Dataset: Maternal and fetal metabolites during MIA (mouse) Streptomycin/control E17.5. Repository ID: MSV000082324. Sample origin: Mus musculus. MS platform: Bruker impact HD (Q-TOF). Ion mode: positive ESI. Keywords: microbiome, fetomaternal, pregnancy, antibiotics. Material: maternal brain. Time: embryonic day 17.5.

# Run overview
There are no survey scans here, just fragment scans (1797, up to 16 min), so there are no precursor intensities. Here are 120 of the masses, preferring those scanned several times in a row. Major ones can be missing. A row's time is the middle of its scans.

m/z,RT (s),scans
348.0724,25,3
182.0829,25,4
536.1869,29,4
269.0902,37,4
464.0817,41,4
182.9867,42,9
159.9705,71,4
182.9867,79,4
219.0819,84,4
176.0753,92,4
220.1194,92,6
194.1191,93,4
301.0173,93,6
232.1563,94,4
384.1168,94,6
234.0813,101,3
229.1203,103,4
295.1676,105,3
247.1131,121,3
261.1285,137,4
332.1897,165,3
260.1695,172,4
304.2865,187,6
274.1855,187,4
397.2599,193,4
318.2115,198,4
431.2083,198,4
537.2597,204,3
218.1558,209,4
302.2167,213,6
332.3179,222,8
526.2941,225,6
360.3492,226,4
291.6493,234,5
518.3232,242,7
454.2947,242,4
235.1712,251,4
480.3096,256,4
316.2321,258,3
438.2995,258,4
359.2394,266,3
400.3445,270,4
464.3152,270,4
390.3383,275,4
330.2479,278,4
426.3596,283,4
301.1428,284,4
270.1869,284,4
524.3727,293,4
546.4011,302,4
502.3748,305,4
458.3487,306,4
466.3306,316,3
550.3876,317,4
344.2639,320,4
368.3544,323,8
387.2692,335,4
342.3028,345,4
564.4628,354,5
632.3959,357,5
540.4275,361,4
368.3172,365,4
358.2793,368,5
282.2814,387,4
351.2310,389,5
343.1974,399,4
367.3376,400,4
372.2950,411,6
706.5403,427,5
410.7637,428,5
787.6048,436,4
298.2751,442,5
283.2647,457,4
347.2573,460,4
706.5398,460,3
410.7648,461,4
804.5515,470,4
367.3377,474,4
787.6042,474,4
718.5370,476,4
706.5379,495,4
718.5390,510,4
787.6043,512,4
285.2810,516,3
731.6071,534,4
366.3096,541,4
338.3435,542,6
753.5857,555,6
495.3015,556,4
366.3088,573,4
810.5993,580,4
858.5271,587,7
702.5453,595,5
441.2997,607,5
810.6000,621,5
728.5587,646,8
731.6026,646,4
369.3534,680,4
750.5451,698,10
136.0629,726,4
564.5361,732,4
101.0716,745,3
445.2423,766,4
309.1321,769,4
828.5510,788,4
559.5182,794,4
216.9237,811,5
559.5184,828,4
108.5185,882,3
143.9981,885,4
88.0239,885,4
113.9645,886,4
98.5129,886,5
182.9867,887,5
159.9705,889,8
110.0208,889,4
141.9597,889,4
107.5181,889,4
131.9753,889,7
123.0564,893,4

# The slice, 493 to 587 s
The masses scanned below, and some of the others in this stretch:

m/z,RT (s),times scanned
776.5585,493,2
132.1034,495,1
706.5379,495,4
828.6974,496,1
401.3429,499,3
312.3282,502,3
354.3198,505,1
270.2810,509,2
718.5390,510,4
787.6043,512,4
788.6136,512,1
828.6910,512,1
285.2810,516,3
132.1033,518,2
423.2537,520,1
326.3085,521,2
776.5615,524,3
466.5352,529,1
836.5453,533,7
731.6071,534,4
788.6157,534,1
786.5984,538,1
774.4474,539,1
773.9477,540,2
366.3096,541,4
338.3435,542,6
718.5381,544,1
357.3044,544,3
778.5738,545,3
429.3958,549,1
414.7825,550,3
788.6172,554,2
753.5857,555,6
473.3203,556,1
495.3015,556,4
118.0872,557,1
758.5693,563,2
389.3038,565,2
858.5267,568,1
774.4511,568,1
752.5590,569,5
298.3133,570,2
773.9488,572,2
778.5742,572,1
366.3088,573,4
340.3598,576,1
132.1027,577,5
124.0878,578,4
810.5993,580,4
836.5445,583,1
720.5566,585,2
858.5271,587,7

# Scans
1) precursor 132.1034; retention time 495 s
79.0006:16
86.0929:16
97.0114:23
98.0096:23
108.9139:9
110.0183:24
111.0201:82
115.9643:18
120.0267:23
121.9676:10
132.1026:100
Tentative composition C6H14NO2+. Much of the strong signal is not assigned to this ion.

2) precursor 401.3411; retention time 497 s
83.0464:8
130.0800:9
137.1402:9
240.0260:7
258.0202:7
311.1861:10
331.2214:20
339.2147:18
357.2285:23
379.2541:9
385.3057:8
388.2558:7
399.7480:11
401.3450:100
Tentative composition C27H45O2+. This scan alone may not settle the call.

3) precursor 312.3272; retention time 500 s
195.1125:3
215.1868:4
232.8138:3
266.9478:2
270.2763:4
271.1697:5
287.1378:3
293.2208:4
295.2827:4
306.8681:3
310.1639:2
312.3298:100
Tentative composition C20H42NO+. This scan alone may not settle the call.

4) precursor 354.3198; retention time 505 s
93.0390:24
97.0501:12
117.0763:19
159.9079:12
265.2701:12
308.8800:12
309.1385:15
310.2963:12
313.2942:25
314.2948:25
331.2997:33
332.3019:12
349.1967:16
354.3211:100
No confident match or formula.

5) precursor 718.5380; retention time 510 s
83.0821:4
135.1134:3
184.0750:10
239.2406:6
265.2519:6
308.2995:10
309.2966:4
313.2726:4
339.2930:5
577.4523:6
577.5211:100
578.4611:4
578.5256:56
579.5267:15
Composition C39H77NO8P+; not identified further.
Fragment ions: 577.5211: C37H69O4+; 339.2930: C21H39O3+; 184.0750: C5H15NO4P+

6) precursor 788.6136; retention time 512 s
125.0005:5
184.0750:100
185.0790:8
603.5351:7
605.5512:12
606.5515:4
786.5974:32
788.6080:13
Likely formula C44H86NO8P ([M+H]+, ion C44H87NO8P+). Class: Glycerophospholipids.
Fragment ions: 606.5515: C38H72NO4+; 605.5512: C39H73O4+; 603.5351: C39H71O4+; 184.0750: C5H15NO4P+; 125.0005: C2H6O4P+

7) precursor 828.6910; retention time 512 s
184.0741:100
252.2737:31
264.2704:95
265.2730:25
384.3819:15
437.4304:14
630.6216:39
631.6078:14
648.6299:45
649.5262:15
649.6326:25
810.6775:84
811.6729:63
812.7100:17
Level 3: PC O-40:2 | C48H94NO7P | [M+H]+. Only the total of carbons and double bonds is known.
Fragment ions: 810.6775: C48H93NO6P+; 649.6326: C46H81O+; 648.6299: C42H82NO3+; 631.6078: C42H79O3+; 630.6216: C42H80NO2+; 264.2704: C18H34N+; 184.0741: C5H15NO4P+

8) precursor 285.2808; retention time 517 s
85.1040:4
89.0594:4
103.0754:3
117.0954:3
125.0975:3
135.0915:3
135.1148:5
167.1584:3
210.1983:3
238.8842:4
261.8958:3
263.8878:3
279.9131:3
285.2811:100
Tentative composition C18H37O2+.

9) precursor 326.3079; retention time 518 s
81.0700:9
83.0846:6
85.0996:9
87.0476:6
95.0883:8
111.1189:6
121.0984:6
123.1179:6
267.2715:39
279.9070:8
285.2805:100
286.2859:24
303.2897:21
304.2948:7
Composition C20H40NO2+; not identified further. This scan alone may not settle the call.
Fragment ions: 285.2805: C18H37O2+; 267.2715: C18H35O+; 123.1179: C9H15+; 81.0700: C6H9+

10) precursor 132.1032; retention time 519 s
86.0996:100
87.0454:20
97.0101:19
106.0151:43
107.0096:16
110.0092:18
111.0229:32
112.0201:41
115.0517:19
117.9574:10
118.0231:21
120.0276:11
Composition C6H14NO2+; not identified further. Much of the strong signal is not assigned to this ion.

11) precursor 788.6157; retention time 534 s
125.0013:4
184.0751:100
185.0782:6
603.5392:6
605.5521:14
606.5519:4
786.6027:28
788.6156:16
Fragments are those of a phosphatidylcholine. Mass fits PC 36:1, C44H86NO8P, as [M+H]+.
Fragment ions: 788.6156: C44H87NO8P+ (precursor); 606.5519: C38H72NO4+; 605.5521: C39H73O4+; 603.5392: C39H71O4+; 184.0751: C5H15NO4P+

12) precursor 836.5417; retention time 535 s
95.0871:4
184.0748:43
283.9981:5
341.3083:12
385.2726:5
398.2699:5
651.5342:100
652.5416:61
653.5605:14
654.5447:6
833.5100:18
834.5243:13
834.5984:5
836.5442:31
[M+H]+ of PS 40:6, C46H78NO10P (rule-based lipid annotation).
Fragment ions: 836.5442: C46H79NO10P+ (precursor); 385.2726: C18H42O6P+; 341.3083: C21H41O3+; 283.9981: C10H7NO7P+

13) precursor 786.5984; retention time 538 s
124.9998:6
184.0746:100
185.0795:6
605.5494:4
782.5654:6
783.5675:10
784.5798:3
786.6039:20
Composition C44H85NO8P+; not identified further. Class: Glycerophospholipids.
Fragment ions: 786.6039: C44H85NO8P+ (precursor); 184.0746: C5H15NO4P+; 124.9998: C2H6O4P+

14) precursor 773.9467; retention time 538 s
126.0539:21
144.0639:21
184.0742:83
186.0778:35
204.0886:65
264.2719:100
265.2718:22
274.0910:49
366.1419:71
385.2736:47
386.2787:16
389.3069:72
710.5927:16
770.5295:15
No annotation.

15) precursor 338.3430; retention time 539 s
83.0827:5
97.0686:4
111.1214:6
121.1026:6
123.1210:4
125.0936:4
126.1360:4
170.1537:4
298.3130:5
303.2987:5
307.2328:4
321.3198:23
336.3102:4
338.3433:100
Composition C22H44NO+; not identified further.

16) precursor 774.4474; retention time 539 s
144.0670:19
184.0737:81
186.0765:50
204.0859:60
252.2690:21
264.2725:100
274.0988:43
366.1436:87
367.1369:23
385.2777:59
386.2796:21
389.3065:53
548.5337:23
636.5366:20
By mass alone: 144.0670 C6H10NO3+.

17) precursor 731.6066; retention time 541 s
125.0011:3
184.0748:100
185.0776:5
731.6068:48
Composition C41H84N2O6P+; not identified further. Class: Sphingolipids.
Fragment ions: 731.6068: C41H84N2O6P+ (precursor); 184.0748: C5H15NO4P+

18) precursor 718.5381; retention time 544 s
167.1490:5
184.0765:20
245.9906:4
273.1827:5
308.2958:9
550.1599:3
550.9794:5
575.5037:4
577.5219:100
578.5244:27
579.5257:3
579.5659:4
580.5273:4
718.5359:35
Composition C39H77NO8P+; not identified further. Class: Glycerophospholipids.
Fragment ions: 718.5359: C39H77NO8P+ (precursor); 577.5219: C37H69O4+; 575.5037: C37H67O4+; 308.2958: C20H38NO+; 184.0765: C12H10NO+

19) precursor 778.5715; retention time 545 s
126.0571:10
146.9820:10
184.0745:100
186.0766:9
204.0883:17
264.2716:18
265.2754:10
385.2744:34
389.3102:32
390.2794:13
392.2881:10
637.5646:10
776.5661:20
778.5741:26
No confident match or formula.

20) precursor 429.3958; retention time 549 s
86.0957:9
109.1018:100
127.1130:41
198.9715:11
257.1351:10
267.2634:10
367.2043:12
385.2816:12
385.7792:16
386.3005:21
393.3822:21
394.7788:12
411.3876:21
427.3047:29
Tentative composition C26H53O4+.
Fragment ions: 411.3876: C26H51O3+; 127.1130: C8H15O+; 109.1018: C8H13+

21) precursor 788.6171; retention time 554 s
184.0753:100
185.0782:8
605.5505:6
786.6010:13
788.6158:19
Level 3: PC 36:1 | C44H86NO8P | [M+H]+.
Fragment ions: 788.6158: C44H87NO8P+ (precursor); 605.5505: C39H73O4+; 184.0753: C5H15NO4P+

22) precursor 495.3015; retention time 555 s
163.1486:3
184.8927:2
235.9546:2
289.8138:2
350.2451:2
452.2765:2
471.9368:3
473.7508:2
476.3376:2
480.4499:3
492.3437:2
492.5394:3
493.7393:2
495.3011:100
Composition C29H45NaO3P+; not identified further. Another ion of the same compound would help confirm this.

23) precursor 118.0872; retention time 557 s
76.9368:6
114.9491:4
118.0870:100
Tentative composition C5H12NO2+. This scan alone may not settle the call.

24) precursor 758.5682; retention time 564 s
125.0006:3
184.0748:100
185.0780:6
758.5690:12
A weak lead: PC 34:2, C42H80NO8P, [M+H]+.
Fragment ions: 758.5690: C42H81NO8P+ (precursor); 184.0748: C5H15NO4P+

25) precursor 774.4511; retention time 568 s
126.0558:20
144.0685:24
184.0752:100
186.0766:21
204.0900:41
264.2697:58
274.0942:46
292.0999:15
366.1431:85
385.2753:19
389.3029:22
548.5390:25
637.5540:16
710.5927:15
Not annotated.

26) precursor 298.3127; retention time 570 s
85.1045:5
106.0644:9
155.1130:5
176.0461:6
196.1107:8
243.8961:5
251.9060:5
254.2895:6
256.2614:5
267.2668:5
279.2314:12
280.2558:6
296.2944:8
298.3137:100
Tentative composition C19H40NO+. This scan alone may not settle the call.

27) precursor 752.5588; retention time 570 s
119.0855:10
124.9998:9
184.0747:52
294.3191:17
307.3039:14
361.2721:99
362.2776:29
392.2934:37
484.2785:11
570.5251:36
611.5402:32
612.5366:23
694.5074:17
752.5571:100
Composition C43H79NO7P+; not identified further.

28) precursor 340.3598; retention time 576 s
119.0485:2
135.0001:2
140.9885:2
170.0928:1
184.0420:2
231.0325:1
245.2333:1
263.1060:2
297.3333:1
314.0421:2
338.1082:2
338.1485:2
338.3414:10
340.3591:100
Tentative composition C22H46NO+. This scan alone may not settle the call.

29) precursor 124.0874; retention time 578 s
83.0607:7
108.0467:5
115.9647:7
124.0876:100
Composition C6H10N3+; not identified further.

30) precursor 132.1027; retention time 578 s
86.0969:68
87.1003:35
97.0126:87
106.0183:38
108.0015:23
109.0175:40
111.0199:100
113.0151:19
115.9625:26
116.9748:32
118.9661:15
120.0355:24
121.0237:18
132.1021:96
Tentative composition C6H14NO2+. Much of the strong signal is not assigned to this ion.

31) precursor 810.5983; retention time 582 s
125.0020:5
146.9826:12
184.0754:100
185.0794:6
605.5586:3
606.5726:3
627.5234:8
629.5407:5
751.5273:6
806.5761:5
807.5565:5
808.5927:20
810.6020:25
Likely formula C46H84NO8P ([M+H]+, ion C46H85NO8P+).
Fragment ions: 810.6020: C46H85NO8P+ (precursor); 751.5273: C43H76O8P+; 184.0754: C5H15NO4P+

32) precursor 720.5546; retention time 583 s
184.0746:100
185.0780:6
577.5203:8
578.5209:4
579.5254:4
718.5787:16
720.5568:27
Level 3: PC 31:0 | C39H78NO8P | [M+H]+. Sum composition; the individual chains are not resolved.
Fragment ions: 720.5568: C39H79NO8P+ (precursor); 577.5203: C37H69O4+; 184.0746: C5H15NO4P+

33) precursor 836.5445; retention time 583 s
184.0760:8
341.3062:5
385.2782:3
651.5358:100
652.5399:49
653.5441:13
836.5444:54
phosphatidylserine; PS 40:6; C46H78NO10P; [M+H]+. Sum composition; the individual chains are not resolved.
Fragment ions: 836.5444: C46H79NO10P+ (precursor); 341.3062: C21H41O3+

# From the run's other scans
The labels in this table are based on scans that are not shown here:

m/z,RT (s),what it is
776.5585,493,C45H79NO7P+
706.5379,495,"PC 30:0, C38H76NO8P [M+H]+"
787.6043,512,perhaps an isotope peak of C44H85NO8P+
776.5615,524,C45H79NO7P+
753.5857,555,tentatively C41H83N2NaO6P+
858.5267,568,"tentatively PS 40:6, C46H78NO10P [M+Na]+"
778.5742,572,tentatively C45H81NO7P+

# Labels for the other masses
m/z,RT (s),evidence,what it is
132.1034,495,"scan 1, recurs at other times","tentatively C6H14NO2+ (the spectrum may be mixed) (perhaps background, or a peak's tail)"
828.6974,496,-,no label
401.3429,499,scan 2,tentatively C27H45O2+
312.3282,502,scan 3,tentatively C20H42NO+
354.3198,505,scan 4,no label
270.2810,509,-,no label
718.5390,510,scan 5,C39H77NO8P+
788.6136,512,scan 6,probably C44H86NO8P [M+H]+
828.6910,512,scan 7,"PC O-40:2, C48H94NO7P [M+H]+"
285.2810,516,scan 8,tentatively C18H37O2+
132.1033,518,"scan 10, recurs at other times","probably C6H14NO2+ (the spectrum may be mixed) (perhaps background, or a peak's tail)"
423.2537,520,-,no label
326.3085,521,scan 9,probably C20H40NO2+
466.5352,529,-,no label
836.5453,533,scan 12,"PS 40:6, C46H78NO10P [M+H]+"
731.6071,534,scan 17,C41H84N2O6P+
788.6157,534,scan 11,"PC 36:1, C44H86NO8P [M+H]+"
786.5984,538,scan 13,C44H85NO8P+
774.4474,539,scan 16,no label
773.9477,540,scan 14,no label
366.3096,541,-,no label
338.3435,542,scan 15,probably C22H44NO+
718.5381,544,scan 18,C39H77NO8P+
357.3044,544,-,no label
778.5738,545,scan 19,no label
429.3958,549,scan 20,tentatively C26H53O4+
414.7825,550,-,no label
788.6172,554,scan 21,"PC 36:1, C44H86NO8P [M+H]+"
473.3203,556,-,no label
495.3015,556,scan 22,probably C29H45NaO3P+
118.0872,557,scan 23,tentatively C5H12NO2+
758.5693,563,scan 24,"tentatively PC 34:2, C42H80NO8P [M+H]+"
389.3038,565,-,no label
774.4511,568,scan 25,no label
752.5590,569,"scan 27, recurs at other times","probably C43H79NO7P+ (perhaps background, or a peak's tail)"
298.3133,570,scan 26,tentatively C19H40NO+
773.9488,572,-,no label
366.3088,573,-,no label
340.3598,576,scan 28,tentatively C22H46NO+
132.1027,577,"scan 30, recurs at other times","tentatively C6H14NO2+ (the spectrum may be mixed) (perhaps background, or a peak's tail)"
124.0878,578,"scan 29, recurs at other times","probably C6H10N3+ (perhaps background, or a peak's tail)"
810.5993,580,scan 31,probably C46H84NO8P [M+H]+
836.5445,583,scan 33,"PS 40:6, C46H78NO10P [M+H]+"
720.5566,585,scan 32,"PC 31:0, C39H78NO8P [M+H]+"
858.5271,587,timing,probably [M+Na]+ of the molecule that gives 836.5445 (PS 40:6)

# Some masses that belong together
- At 583 s, 2 masses probably come from one molecule, PS 40:6 (C46H78NO10P): 836.5445 [M+H]+ and 858.5271 [M+Na]+.